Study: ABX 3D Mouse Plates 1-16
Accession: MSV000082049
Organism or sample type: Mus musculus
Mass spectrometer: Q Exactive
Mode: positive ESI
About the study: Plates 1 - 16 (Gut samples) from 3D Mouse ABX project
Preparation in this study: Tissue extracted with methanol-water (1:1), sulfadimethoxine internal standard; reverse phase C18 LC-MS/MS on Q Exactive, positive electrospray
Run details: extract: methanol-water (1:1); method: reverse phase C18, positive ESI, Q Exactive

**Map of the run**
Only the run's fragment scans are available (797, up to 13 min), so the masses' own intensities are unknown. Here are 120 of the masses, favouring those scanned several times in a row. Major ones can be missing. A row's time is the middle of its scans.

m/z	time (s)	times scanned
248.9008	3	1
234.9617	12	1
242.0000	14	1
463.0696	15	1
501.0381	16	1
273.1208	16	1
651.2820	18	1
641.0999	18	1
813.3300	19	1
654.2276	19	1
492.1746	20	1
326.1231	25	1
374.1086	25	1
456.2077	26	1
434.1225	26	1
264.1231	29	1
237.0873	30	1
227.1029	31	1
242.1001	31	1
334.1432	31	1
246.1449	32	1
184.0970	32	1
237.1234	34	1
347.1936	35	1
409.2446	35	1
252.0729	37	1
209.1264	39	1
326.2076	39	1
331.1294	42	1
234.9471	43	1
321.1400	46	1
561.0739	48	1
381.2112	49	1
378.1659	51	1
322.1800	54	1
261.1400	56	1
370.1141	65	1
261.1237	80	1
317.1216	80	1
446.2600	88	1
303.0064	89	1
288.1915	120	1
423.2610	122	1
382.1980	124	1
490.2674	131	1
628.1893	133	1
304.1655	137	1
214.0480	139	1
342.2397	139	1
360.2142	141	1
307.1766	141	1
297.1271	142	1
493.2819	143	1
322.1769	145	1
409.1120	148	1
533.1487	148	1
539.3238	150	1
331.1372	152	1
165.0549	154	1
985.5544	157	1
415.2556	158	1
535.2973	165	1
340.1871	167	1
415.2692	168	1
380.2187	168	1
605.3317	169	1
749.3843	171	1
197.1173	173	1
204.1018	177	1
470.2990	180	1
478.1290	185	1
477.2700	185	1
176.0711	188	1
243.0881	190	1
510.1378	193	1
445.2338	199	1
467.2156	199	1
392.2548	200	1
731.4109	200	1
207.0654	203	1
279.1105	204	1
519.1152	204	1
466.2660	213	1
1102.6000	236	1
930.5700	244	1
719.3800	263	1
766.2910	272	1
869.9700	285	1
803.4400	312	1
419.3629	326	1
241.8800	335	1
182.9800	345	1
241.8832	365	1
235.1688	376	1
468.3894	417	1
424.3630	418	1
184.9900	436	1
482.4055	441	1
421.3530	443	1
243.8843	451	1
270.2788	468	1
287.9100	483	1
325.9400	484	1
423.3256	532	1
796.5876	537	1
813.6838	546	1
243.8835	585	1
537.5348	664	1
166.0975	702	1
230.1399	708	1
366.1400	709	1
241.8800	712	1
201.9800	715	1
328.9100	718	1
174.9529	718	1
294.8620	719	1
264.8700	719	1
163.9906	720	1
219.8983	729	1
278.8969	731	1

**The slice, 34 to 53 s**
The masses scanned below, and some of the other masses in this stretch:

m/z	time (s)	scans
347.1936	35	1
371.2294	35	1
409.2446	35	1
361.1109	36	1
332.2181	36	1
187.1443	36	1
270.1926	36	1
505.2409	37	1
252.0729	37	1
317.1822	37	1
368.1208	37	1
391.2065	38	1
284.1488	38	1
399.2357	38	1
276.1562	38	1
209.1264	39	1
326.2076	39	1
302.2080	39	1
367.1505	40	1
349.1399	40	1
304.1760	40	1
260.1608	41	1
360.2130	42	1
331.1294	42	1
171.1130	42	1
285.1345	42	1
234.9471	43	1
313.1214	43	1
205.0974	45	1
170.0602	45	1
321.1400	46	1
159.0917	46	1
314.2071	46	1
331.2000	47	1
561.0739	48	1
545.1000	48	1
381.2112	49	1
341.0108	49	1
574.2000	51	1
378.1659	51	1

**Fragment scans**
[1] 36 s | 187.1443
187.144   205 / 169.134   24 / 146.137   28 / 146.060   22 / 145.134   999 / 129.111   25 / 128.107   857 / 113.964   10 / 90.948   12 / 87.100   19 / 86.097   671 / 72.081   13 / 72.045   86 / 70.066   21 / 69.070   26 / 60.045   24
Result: Level 2: N-(5-acetamidopentyl)acetamide | C9H18N2O2 | [M+H]+ | CC(=O)NCCCCCNC(C)=O. Class: Carboxylic acids and derivatives.

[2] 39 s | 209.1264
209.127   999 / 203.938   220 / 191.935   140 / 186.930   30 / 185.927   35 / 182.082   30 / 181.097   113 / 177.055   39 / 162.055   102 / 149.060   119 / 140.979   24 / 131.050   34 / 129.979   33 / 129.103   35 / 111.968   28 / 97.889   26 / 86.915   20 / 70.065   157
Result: Appears at about the same time as scan 1, and together they fit one molecule, C9H18N2O2, as [M+H]+ there and [M+Na]+ here. Going by this scan only: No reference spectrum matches. No confident formula. Low-mass fragments fit 129.103 C6H13N2O+, 70.065 C4H8N+. Often a marker: 70.065 (proline immonium); isomers are possible.

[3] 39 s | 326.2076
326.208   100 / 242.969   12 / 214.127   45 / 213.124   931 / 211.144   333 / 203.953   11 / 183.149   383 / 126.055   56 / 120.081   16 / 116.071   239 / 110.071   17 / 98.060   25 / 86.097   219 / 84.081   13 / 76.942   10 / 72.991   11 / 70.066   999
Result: [M+H]+ of C16H27N3O4; a weak lead is Ile-Pro-Pro, CCC(C)C(N)C(=O)N1CCCC1C(=O)N1CCCC1C(=O)O or something close to it. Estimated probability 0.57. Class: Polypeptides.

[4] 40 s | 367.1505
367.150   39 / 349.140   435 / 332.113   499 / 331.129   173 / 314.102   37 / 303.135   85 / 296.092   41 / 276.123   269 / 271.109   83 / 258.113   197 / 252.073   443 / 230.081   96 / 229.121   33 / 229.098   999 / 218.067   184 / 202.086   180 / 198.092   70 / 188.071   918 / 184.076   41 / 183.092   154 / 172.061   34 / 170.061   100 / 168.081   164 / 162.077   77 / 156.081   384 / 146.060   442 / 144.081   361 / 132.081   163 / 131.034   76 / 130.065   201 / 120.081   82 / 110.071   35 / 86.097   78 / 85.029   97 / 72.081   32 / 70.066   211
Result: C17H22N2O7, [M+H]+: 1-beta-D-Glucopyranosyl-L-tryptophan or an isomer (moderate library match). c1ccc2c(CC(N)C(=O)O)cn(C3OC(CO)C(O)C(O)C3O)c2c1. Belongs to Nucleoside and nucleotide analogues.

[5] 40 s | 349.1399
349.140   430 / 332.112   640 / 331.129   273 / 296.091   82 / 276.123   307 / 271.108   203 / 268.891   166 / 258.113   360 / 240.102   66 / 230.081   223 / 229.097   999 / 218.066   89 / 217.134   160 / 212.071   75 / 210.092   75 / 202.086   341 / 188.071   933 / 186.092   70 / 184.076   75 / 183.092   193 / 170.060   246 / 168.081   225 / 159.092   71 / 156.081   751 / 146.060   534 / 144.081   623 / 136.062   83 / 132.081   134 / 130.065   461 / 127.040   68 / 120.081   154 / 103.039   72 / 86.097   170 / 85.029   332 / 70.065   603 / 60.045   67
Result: Elutes with scan 4, and together they fit one molecule, C17H22N2O7, as [M+H]+ there and [M+H-H2O]+ here. The ion is then C17H21N2O6+.

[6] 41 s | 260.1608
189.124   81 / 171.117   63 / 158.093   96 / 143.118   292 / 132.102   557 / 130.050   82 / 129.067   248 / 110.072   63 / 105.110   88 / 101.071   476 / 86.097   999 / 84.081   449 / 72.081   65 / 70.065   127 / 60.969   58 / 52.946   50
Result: Ion C11H22N3O4+, likely [M+H]+ of C11H21N3O4; structure open. Estimated probability 0.95. Class: Polypeptides.
Chance of each structure for C11H21N3O4 [M+H]+: Ala-Gly-Leu, CC(C)CC(NC(=O)CNC(=O)C(C)N)C(=O)O: 0.45; Ala-Gly-Ile, CCC(C)C(NC(=O)CNC(=O)C(C)N)C(=O)O: 0.07; other: 0.48

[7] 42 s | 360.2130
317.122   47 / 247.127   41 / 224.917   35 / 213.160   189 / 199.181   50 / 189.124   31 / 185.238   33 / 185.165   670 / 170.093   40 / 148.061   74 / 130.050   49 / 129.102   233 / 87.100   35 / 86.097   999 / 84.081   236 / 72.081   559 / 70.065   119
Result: Ion C16H30N3O6+, likely [M+H]+ of C16H29N3O6; structure open. Estimated probability 0.95. Class: Polypeptides.
Chance of each structure for C16H29N3O6 [M+H]+: Ile-Val-Glu, CCC(C)C(N)C(=O)NC(C(=O)NC(CCC(=O)O)C(=O)O)C(C)C: 0.48; Leu-Val-Glu, CC(C)CC(N)C(=O)NC(C(=O)NC(CCC(=O)O)C(=O)O)C(C)C: 0.06; Val-Ile-Glu, CCC(C)C(NC(=O)C(N)C(C)C)C(=O)NC(CCC(=O)O)C(=O)O: 0.04; other: 0.42

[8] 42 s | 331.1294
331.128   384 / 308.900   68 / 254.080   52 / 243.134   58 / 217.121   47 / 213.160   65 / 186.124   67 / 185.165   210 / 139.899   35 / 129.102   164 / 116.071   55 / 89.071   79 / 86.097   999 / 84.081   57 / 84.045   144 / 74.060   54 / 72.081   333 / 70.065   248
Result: Appears at about the same time as scan 4, and the two masses fit one molecule, C17H22N2O7, as [M+H]+ there and [M+H-2H2O]+ here. Going by this scan only: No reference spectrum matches. No confident formula. Low-mass fragments fit 89.071 C3H9N2O+, 86.097 C5H12N+, 84.045 C4H6NO+, 72.081 C4H10N+, 70.065 C4H8N+. Often a marker: 86.097 (leucine or isoleucine immonium), 70.065 (proline immonium); isomers are possible.

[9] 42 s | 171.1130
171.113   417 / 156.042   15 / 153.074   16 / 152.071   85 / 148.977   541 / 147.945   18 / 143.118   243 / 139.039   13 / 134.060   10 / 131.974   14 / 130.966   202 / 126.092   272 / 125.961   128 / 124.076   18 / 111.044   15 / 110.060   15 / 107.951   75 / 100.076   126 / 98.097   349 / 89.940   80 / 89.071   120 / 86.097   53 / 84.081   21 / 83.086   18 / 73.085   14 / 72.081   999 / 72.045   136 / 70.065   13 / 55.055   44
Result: Ion C8H15N2O2+, likely [M+H]+ of C8H14N2O2; structure open. Estimated probability 0.89. Class: Carboxylic acids and derivatives.
Chance of each structure for C8H14N2O2 [M+H]+: 2-methyl-5-propan-2-yl-2,5-dihydropyrazine-3,6-diol, CC1N=C(O)C(C(C)C)N=C1O: 0.24; 3-methyl-6-propylpiperazine-2,5-dione, CCCC1NC(=O)C(C)NC1=O: 0.07; 2-(2-hydroxyethyl)-4-propyl-1,4-dihydroimidazol-5-one, CCCC1N=C(CCO)NC1=O: 0.03; other: 0.66

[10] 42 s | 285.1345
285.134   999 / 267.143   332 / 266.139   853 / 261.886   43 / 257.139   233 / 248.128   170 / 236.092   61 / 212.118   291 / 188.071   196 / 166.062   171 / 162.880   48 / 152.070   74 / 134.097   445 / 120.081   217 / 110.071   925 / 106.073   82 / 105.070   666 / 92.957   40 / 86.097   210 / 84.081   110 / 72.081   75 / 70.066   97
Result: Best ion formula, uncertain: C15H17N4O2+. Estimated probability 0.70.
Chance of each structure for C15H16N4O2 [M+H]+: CYCLO(-HIS-PHE), O=C1NC(Cc2cnc[nH]2)C(=O)NC1Cc1ccccc1: 0.34; other: 0.66

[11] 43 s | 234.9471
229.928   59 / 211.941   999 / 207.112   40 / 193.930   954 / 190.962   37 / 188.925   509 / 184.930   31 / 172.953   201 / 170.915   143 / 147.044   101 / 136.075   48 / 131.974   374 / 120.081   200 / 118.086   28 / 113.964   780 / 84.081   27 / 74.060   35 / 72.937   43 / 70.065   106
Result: Reads as inorganic or metal-containing ion. Estimated probability 0.80.

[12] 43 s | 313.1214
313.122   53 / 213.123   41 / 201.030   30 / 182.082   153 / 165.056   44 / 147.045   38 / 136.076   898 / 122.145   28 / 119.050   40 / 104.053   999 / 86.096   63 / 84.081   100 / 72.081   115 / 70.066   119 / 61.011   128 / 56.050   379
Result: [M+H]+ of C14H20N2O4S; probably Methionyl-tyrosine, CSCCC(N)C(=O)NC(Cc1ccc(O)cc1)C(=O)O or a near isomer. Estimated probability 0.74. Class: Carboxylic acids and derivatives.

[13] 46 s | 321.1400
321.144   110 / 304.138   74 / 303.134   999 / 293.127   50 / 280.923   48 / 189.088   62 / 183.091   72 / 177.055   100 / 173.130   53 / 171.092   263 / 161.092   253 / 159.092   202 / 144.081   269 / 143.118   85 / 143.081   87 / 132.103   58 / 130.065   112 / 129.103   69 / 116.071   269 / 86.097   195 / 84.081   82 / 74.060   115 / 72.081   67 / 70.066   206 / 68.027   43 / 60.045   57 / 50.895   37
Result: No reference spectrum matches. No confident formula. Low-mass fragments fit 171.092 C11H11N2+, 161.092 C6H13N2O3+, 144.081 C10H10N+, 116.071 C5H10NO2+, 70.066 C4H8N+. Often a marker: 70.066 (proline immonium); isomers are possible.

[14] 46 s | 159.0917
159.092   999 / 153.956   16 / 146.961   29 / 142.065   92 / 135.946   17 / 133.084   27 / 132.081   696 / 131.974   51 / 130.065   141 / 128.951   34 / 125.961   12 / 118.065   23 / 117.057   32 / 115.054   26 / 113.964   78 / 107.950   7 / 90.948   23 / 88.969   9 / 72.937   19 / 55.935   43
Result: Composition C10H11N2+; not identified further. Estimated probability 0.96.

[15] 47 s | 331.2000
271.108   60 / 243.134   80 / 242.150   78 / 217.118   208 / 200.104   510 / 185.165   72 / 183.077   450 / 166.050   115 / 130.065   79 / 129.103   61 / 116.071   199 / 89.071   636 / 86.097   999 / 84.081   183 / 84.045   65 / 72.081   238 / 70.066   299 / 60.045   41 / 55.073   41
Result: Ion C14H27N4O5+, likely [M+H]+ of C14H26N4O5; structure open. Estimated probability 0.98. Class: Polypeptides.

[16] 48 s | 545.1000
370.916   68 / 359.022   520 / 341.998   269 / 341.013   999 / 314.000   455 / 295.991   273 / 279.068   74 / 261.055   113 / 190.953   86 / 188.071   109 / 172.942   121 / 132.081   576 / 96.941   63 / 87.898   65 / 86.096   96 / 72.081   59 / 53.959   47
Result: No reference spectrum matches. No confident formula. Low-mass fragments fit 132.081 C9H10N+, 86.096 C5H12N+, 72.081 C4H10N+.

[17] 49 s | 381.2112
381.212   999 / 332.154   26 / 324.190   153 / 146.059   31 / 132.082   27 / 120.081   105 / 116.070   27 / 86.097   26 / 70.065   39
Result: Ion C16H30N4NaO5+, likely [M+Na]+ of C16H30N4O5; structure open. Estimated probability 0.92. Class: Polypeptides. Another ion of the same compound would help confirm this.

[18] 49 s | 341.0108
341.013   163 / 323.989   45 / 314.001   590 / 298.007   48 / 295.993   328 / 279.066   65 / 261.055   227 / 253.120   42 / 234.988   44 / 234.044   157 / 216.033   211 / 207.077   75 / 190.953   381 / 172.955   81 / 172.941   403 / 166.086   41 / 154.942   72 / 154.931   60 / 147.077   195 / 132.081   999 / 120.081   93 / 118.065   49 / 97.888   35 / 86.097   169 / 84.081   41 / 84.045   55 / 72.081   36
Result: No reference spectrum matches. No confident formula. Neutral losses: HCN to 314.001, SO3 to 261.055. Low-mass fragments fit 132.081 C9H10N+, 120.081 C8H10N+, 86.097 C5H12N+, 84.045 C4H6NO+. Often a marker: 86.097 (leucine or isoleucine immonium); isomers are possible.

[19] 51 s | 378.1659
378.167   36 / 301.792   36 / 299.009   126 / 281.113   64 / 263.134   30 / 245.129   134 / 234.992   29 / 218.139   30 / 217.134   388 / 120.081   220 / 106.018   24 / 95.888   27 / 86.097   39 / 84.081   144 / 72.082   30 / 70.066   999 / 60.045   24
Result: [M+H]+ of C18H23N3O6; a weak lead is Pro-Phe-Asp, O=C(O)CC(NC(=O)C(Cc1ccccc1)NC(=O)C1CCCN1)C(=O)O or something close to it. Estimated probability 0.64.

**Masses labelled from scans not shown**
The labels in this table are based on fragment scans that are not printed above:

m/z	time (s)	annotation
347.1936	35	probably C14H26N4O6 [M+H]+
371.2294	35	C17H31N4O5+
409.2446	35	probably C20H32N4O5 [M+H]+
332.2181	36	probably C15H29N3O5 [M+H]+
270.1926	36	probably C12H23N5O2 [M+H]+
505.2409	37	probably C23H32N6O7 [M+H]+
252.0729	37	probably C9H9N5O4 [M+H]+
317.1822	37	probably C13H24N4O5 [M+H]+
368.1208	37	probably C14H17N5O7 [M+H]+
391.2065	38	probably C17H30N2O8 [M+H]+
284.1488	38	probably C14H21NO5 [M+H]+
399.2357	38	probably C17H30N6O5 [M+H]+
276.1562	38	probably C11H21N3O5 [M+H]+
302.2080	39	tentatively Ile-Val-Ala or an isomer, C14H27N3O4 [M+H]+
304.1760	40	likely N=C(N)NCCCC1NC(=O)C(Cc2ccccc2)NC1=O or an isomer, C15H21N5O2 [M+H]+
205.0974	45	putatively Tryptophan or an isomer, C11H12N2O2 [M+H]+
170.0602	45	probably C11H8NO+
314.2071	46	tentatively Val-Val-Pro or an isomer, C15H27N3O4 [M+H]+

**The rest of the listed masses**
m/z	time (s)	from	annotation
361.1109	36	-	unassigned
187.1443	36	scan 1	putatively N-(5-acetamidopentyl)acetamide, C9H18N2O2 [M+H]+
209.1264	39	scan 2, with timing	probably [M+Na]+ of the molecule that gives 187.1443 (putatively N-(5-acetamidopentyl)acetamide)
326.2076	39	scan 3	tentatively Ile-Pro-Pro or an isomer, C16H27N3O4 [M+H]+
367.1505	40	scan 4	tentatively 1-beta-D-Glucopyranosyl-L-tryptophan or an isomer, C17H22N2O7 [M+H]+
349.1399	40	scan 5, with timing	probably [M+H-H2O]+ of the molecule that gives 367.1505 (tentatively 1-beta-D-Glucopyranosyl-L-tryptophan or an isomer)
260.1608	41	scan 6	probably C11H21N3O4 [M+H]+
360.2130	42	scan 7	probably C16H29N3O6 [M+H]+
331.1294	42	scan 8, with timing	probably [M+H-2H2O]+ of the molecule that gives 367.1505 (tentatively 1-beta-D-Glucopyranosyl-L-tryptophan or an isomer)
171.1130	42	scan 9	probably C8H14N2O2 [M+H]+
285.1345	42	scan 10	tentatively C15H17N4O2+
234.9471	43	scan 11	probably an inorganic or metal-containing ion
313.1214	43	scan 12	likely Methionyl-tyrosine or an isomer, C14H20N2O4S [M+H]+
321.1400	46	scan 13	unassigned
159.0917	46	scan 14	C10H11N2+
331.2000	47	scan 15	probably C14H26N4O5 [M+H]+
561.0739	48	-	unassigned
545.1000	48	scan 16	unassigned
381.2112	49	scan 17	probably C16H30N4O5 [M+Na]+
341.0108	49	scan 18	unassigned
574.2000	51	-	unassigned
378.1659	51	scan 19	tentatively Pro-Phe-Asp or an isomer, C18H23N3O6 [M+H]+

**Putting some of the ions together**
- At 36 s, 2 masses probably come from one molecule, putatively N-(5-acetamidopentyl)acetamide (C9H18N2O2): 187.1443 [M+H]+ and 209.1264 [M+Na]+.
- At 40 s, 3 masses probably come from one molecule, tentatively 1-beta-D-Glucopyranosyl-L-tryptophan or an isomer (C17H22N2O7): 367.1505 [M+H]+, 349.1399 [M+H-H2O]+ and 331.1294 [M+H-2H2O]+.